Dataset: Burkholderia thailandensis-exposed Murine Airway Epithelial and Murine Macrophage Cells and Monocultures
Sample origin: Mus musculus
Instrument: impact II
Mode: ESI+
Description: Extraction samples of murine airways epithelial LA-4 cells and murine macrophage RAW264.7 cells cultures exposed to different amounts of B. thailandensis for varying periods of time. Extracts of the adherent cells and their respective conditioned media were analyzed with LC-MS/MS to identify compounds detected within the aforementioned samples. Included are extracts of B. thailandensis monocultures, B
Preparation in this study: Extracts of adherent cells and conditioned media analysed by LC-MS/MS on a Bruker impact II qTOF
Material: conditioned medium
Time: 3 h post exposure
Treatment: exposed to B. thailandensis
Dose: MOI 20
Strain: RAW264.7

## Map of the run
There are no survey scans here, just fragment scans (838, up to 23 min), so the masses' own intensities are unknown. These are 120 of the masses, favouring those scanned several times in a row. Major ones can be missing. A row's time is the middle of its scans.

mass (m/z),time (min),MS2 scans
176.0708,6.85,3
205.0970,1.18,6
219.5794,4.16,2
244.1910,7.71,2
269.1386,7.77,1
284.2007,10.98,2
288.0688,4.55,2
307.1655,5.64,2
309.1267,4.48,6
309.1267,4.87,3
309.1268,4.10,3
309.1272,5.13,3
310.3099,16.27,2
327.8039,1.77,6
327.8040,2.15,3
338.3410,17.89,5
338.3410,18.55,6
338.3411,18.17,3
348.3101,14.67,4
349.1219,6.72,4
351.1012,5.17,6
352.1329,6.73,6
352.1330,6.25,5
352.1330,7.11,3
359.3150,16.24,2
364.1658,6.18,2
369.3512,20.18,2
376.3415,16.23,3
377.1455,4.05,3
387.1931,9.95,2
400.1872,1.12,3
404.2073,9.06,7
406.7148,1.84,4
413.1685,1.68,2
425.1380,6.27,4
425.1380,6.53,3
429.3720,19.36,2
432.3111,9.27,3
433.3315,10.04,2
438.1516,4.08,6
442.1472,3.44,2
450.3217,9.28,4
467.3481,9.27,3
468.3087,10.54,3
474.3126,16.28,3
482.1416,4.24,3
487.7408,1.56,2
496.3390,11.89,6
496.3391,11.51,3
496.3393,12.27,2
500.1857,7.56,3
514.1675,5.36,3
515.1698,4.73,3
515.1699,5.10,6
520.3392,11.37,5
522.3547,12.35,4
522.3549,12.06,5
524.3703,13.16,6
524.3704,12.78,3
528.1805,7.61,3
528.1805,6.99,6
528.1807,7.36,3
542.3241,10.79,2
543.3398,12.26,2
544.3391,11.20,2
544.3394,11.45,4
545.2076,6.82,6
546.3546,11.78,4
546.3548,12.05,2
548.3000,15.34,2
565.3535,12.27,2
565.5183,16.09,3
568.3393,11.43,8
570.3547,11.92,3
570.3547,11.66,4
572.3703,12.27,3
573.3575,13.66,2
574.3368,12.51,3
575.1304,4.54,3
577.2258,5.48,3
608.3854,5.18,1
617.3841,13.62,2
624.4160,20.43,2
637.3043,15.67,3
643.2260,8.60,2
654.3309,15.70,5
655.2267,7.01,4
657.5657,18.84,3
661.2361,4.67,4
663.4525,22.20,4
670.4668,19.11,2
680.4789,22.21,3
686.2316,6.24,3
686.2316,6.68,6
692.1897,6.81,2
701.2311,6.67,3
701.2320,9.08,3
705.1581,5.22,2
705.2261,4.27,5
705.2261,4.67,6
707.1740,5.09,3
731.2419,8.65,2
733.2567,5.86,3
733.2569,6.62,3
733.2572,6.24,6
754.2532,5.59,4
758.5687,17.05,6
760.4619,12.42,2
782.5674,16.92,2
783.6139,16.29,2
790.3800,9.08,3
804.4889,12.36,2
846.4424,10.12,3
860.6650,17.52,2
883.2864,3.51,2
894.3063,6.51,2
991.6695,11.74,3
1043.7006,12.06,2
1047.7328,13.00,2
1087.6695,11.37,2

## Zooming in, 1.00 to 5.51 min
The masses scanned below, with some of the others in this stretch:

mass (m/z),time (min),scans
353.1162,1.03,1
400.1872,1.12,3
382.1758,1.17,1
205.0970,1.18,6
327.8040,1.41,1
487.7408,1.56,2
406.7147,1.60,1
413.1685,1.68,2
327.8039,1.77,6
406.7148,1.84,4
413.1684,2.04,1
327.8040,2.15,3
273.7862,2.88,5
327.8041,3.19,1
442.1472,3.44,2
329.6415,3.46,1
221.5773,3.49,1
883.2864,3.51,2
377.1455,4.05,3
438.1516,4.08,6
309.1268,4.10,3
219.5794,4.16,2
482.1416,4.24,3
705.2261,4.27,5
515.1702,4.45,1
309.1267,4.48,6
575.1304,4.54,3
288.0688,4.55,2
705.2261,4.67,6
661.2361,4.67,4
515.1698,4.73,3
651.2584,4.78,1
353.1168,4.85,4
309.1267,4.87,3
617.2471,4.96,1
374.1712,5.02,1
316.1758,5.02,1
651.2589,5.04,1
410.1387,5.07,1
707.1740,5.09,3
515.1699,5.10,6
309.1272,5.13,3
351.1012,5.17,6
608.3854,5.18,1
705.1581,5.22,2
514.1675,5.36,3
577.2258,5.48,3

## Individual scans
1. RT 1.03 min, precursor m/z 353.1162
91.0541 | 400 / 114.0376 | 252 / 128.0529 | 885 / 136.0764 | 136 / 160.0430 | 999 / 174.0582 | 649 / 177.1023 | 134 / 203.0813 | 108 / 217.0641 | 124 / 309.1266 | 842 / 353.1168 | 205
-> Tentatively Benzylpenicilloic acid, CC1(C)SC(C(NC(=O)Cc2ccccc2)C(=O)O)NC1C(=O)O (C16H20N2O5S, [M+H]+). Confidence 0.70. Class: Carboxylic acids and derivatives.
Chance of each structure for C16H20N2O5S [M+H]+:
- Benzylpenicilloic acid, CC1(C)SC(C(NC(=O)Cc2ccccc2)C(=O)O)NC1C(=O)O 70%
- CC1(C)C(C(=O)O)N2C(=O)C(NC(=O)Cc3ccccc3)C2[SH]1O 7%
- something else 23%
Fragment ions:
- m/z 91.0541 C7H7+
- m/z 114.0376 C5H8NS+
- m/z 128.0529 C6H10NS+
- m/z 136.0764 C8H10NO+
- m/z 160.0430 C6H10NO2S+
- m/z 174.0582 C7H12NO2S+
- m/z 177.1023 C10H13N2O+
- m/z 203.0813 C11H11N2O2+
- m/z 217.0641 C8H13N2O3S+
- m/z 309.1266 C15H21N2O3S+ (CO2 lost)
- m/z 353.1168 precursor

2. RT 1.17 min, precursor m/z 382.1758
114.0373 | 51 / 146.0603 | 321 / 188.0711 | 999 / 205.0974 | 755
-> Ion formula probably C21H24N3O4+. Confidence 0.61.
Fragment ions:
- m/z 146.0603 C9H8NO+
- m/z 188.0711 C11H10NO2+
- m/z 205.0974 C11H13N2O2+

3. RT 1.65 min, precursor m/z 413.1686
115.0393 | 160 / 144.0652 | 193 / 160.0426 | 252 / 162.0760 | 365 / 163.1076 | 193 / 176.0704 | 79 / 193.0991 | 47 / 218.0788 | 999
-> Ion formula probably C20H26N2NaO6+. Confidence 0.53.
Fragment ions:
- m/z 115.0393 C5H7O3+
- m/z 144.0652 C6H10NO3+
- m/z 162.0760 C6H12NO4+
- m/z 163.1076 C6H15N2O3+
- m/z 176.0704 C10H10NO2+
- m/z 218.0788 C10H13NNaO3+

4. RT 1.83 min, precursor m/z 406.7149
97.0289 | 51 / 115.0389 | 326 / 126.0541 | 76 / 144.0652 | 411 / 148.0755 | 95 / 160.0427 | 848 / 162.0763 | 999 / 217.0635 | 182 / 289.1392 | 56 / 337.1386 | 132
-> Low-mass fragments fit 144.0652 C6H10NO3+, 115.0389 C5H7O3+, 97.0289 C5H5O2+.

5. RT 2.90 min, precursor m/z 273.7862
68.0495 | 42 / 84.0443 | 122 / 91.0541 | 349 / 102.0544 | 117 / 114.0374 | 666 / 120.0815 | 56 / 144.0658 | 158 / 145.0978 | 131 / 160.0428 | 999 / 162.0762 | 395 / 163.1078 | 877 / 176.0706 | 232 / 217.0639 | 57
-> Unassigned.

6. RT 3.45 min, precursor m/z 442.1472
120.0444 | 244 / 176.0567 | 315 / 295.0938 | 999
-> C19H19N7O6, seen as [M+H]+; assigned to folic acid, Nc1nc(=O)c2nc(CNc3ccc(C(=O)NC(CCC(=O)O)C(=O)O)cc3)cnc2[nH]1. Confidence 0.98. Class: Carboxylic acids and derivatives.
Chance of each structure for C19H19N7O6 [M+H]+:
- folic acid, Nc1nc(=O)c2nc(CNc3ccc(C(=O)NC(CCC(=O)O)C(=O)O)cc3)cnc2[nH]1 98%
- something else 2%
Fragment ions:
- m/z 120.0444 C7H6NO+
- m/z 176.0567 C7H6N5O+

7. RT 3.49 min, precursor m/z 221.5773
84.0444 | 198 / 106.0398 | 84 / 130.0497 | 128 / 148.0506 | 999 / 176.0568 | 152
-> No confident match or formula.

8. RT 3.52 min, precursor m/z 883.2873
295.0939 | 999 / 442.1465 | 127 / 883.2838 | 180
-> Appears at about the same time as scan 6, and together they fit one molecule, C19H19N7O6, as [M+H]+ there and [2M+H]+ here. That would make the ion C38H39N14O12+.

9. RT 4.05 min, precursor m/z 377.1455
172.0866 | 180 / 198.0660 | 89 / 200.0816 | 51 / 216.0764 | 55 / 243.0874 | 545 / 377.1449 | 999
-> Putatively Riboflavin (C17H20N4O6, [M+H]+): Cc1cc2nc3c(=O)[nH]c(=O)nc-3n(CC(O)C(O)C(O)CO)c2cc1C. Class: Organoheterocyclic compounds > Pteridines and derivatives.
Fragment ions:
- m/z 172.0866 C10H10N3+
- m/z 198.0660 C11H8N3O+
- m/z 200.0816 C11H10N3O+
- m/z 377.1449 precursor

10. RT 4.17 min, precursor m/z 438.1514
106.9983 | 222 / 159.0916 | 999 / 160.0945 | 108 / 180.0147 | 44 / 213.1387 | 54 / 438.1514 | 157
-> Formula candidates: C20H20N7O5+, score 0.12. Low-mass fragments fit 159.0916 C10H11N2+. Often a marker: 159.0916 (tryptophan immonium); isomers are possible.

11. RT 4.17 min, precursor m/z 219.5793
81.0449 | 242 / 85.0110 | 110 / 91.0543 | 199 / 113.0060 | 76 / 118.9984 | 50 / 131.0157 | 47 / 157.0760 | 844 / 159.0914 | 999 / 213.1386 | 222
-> No confident match or formula.

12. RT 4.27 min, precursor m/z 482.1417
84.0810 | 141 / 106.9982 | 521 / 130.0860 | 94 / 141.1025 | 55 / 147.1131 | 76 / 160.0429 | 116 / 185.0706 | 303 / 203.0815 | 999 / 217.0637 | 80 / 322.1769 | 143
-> Low-mass fragments fit 141.1025 C7H13N2O+, 84.0810 C5H10N+.

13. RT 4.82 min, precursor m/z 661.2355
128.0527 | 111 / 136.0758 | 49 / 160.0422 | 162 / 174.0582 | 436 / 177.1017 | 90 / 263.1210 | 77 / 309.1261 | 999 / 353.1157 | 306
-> Level 4: C21H45N2O19S+.
Fragment ions:
- m/z 128.0527 C6H10NS+
- m/z 136.0758 C8H10NO+
- m/z 160.0422 C6H10NO2S+
- m/z 174.0582 C7H12NO2S+
- m/z 177.1017 C10H13N2O+
- m/z 263.1210 C14H19N2OS+
- m/z 309.1261 C15H21N2O3S+
- m/z 353.1157 C16H21N2O5S+

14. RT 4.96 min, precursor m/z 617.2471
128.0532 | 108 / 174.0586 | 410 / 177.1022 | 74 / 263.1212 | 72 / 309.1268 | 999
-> Ion formula C30H41N4O6S2+; adduct and structure open. Confidence 0.96. Class: Carboxylic acids and derivatives.
Fragment ions:
- m/z 128.0532 C6H10NS+
- m/z 174.0586 C7H12NO2S+
- m/z 177.1022 C10H13N2O+
- m/z 263.1212 C14H19N2OS+

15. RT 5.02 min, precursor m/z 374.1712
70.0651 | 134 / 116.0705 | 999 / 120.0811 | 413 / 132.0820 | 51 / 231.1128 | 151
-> Tentatively O=C1CCC(C(=O)NC(Cc2ccccc2)C(=O)N2CCCC2C(=O)O)N1 or a related isomer (C19H23N3O5, [M+H]+). Confidence 0.61.
Fragment ions:
- m/z 70.0651 C4H8N+
- m/z 116.0705 C5H10NO2+
- m/z 120.0811 C8H10N+
- m/z 231.1128 C13H15N2O2+

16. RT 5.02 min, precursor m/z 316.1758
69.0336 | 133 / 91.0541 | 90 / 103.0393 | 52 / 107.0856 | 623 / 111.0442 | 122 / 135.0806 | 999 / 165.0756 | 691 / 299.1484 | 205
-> C15H26NO6+; most likely C15H22O6 as [M+NH4]+. No structure assigned. This scan alone may not settle the call. Confidence 0.78.
Fragment ions:
- m/z 69.0336 C4H5O+
- m/z 91.0541 C7H7+
- m/z 103.0393 C4H7O3+
- m/z 107.0856 C8H11+
- m/z 111.0442 C6H7O2+
- m/z 135.0806 C9H11O+
- m/z 165.0756 C6H13O5+
- m/z 299.1484 C15H23O6+ (NH3 lost)

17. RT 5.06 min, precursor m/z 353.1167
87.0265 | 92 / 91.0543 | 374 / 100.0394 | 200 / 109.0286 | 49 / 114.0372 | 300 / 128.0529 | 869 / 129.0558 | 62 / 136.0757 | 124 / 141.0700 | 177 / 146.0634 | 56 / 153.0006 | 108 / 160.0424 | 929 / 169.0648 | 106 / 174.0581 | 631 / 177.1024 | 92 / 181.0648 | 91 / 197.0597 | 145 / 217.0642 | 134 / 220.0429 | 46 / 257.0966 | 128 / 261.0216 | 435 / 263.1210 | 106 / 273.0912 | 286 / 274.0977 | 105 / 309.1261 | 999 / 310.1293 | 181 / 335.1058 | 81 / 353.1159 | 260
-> C16H21N2O5S+; most likely C16H20N2O5S as [M+H]+. No structure assigned. Confidence 0.92. Class: Carboxylic acids and derivatives.
Chance of each structure for C16H20N2O5S [M+H]+:
- Benzylpenicilloic acid, CC1(C)SC(C(NC(=O)Cc2ccccc2)C(=O)O)NC1C(=O)O 47%
- CC1(C)C(C(=O)O)N2C(=O)C(NC(=O)Cc3ccccc3)C2[SH]1O 13%
- CC1(C)SCC(NC(=O)OCc2ccccc2)C(=O)NC1C(=O)O 4%
- something else 36%
Fragment ions:
- m/z 87.0265 C4H7S+
- m/z 91.0543 C7H7+
- m/z 100.0394 C4H6NO2+
- m/z 109.0286 C6H5O2+
- m/z 114.0372 C5H8NS+
- m/z 128.0529 C6H10NS+
- m/z 136.0757 C8H10NO+
- m/z 141.0700 C11H9+
- m/z 146.0634 C6H12NOS+
- m/z 153.0006 C7H5O2S+
- m/z 160.0424 C6H10NO2S+
- m/z 174.0581 C7H12NO2S+
- m/z 177.1024 C10H13N2O+
- m/z 217.0642 C8H13N2O3S+
- m/z 220.0429 C11H10NO2S+
- m/z 257.0966 C11H17N2O3S+ (C5H4O2 lost)
- m/z 261.0216 C13H9O4S+
- m/z 263.1210 C14H19N2OS+ (C2H2O4 lost)
- m/z 273.0912 C11H17N2O4S+ (C5H4O lost)
- m/z 274.0977 C11H18N2O4S+•
- m/z 309.1261 C15H21N2O3S+ (CO2 lost)
- m/z 335.1058 C16H19N2O4S+ (H2O lost)
- m/z 353.1159 precursor

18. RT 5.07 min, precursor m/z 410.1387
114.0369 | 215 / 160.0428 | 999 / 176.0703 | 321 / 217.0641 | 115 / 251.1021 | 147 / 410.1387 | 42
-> C18H24N3O6S+; most likely C18H23N3O6S as [M+H]+. No structure assigned. Confidence 0.94. Class: Carboxylic acids and derivatives.
Chance of each structure for C18H23N3O6S [M+H]+:
- CC1(C)SC(C(NC(=O)Cc2ccccc2)C(=O)NCC(=O)O)NC1C(=O)O (in silico) 22%
- something else 78%
Fragment ions:
- m/z 114.0369 C5H8NS+
- m/z 160.0428 C6H10NO2S+
- m/z 176.0703 C10H10NO2+
- m/z 251.1021 C12H15N2O4+
- m/z 410.1387 precursor

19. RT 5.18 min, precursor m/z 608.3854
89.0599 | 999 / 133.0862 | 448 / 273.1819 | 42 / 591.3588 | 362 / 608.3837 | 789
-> [M+NH4]+ of C26H54O14, probably HO-PEG13-OH, OCCOCCOCCOCCOCCOCCOCCOCCOCCOCCOCCOCCOCCO. Confidence 0.74. Class: Organooxygen compounds.
Chance of each structure for C26H54O14 [M+NH4]+:
- HO-PEG13-OH, OCCOCCOCCOCCOCCOCCOCCOCCOCCOCCOCCOCCOCCO 74%
- something else 26%
Fragment ions:
- m/z 89.0599 C4H9O2+
- m/z 133.0862 C6H13O3+
- m/z 591.3588 C26H55O14+ (NH3 lost)
- m/z 608.3837 precursor

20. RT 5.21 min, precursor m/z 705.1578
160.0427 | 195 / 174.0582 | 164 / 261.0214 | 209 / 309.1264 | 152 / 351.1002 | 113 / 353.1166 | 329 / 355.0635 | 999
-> Level 4: C24H38N2O18PS+.
Fragment ions:
- m/z 160.0427 C6H10NO2S+
- m/z 174.0582 C7H12NO2S+

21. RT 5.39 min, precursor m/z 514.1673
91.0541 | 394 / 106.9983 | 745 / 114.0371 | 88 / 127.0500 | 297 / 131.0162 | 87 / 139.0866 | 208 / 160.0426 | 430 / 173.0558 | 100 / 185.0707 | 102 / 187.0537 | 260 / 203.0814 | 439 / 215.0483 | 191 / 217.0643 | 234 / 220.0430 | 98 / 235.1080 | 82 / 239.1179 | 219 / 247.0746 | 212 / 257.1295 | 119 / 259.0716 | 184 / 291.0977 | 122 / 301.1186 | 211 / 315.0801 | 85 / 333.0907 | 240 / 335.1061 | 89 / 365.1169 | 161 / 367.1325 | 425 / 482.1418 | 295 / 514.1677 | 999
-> C22H32N3O7S2+; most likely C22H31N3O7S2 as [M+H]+. No structure assigned. Confidence 0.92. Class: Carboxylic acids and derivatives.
Fragment ions:
- m/z 91.0541 C7H7+
- m/z 114.0371 C5H8NS+
- m/z 127.0500 C5H7N2O2+
- m/z 131.0162 C5H7O2S+
- m/z 139.0866 C7H11N2O+
- m/z 160.0426 C6H10NO2S+
- m/z 173.0558 C6H9N2O4+
- m/z 185.0707 C11H9N2O+
- m/z 203.0814 C11H11N2O2+
- m/z 220.0430 C11H10NO2S+
- m/z 235.1080 C12H15N2O3+
- m/z 239.1179 C15H15N2O+
- m/z 257.1295 C15H17N2O2+
- m/z 259.0716 C13H11N2O4+
- m/z 301.1186 C16H17N2O4+
- m/z 315.0801 C16H15N2O3S+
- m/z 333.0907 C16H17N2O4S+
- m/z 335.1061 C16H19N2O4S+
- m/z 365.1169 C17H21N2O5S+
- m/z 367.1325 C17H23N2O5S+
- m/z 482.1418 C21H28N3O6S2+ (CH4O lost)
- m/z 514.1677 precursor

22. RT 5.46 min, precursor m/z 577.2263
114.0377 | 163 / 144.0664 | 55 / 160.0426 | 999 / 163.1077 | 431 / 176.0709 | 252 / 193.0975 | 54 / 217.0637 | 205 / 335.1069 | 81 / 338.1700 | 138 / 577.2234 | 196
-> Low-mass fragments fit 163.1077 C6H15N2O3+, 144.0664 C6H10NO3+.

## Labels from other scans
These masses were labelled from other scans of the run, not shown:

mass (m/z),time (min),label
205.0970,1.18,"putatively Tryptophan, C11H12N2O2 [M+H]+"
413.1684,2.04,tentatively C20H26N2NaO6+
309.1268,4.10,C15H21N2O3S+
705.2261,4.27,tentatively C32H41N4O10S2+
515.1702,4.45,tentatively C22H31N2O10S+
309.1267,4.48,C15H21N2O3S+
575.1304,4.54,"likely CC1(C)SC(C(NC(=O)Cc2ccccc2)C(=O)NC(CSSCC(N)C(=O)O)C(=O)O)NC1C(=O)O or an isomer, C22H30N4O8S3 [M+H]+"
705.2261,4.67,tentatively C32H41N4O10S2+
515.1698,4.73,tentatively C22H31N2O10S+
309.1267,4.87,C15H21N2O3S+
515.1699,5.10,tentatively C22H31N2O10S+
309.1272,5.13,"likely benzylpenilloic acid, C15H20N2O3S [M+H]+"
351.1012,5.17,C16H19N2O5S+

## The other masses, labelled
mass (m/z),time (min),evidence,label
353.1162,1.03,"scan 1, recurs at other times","tentatively Benzylpenicilloic acid, C16H20N2O5S [M+H]+ (perhaps background, or a peak's tail)"
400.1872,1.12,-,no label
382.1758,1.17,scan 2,tentatively C21H24N3O4+
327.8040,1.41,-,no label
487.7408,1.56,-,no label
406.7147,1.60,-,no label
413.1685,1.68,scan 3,tentatively C20H26N2NaO6+
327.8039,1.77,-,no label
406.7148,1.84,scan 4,no label
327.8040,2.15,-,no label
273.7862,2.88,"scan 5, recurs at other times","no label (perhaps background, or a peak's tail)"
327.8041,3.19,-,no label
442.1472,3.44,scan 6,"folic acid, C19H19N7O6 [M+H]+"
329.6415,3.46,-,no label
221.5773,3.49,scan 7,no label
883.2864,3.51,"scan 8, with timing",probably [2M+H]+ of the molecule that gives 442.1472 (folic acid)
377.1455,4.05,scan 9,"putatively Riboflavin, C17H20N4O6 [M+H]+"
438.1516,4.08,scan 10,no label
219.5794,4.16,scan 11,no label
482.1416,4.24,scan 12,no label
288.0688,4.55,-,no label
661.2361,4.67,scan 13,C21H45N2O19S+
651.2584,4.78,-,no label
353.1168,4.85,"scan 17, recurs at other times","probably C16H20N2O5S [M+H]+ (perhaps background, or a peak's tail)"
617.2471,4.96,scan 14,C30H41N4O6S2+
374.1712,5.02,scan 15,"tentatively O=C1CCC(C(=O)NC(Cc2ccccc2)C(=O)N2CCCC2C(=O)O)N1 or an isomer, C19H23N3O5 [M+H]+"
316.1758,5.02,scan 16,probably C15H22O6 [M+NH4]+
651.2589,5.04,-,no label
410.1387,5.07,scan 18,probably C18H23N3O6S [M+H]+
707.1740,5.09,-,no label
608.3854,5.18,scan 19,"likely HO-PEG13-OH, C26H54O14 [M+NH4]+, usually a lab contaminant"
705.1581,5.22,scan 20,C24H38N2O18PS+
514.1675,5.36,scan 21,probably C22H31N3O7S2 [M+H]+
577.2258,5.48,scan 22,no label

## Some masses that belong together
- At 3.44 min, 2 masses probably come from one molecule, folic acid (C19H19N7O6): 442.1472 [M+H]+ and 883.2864 [2M+H]+.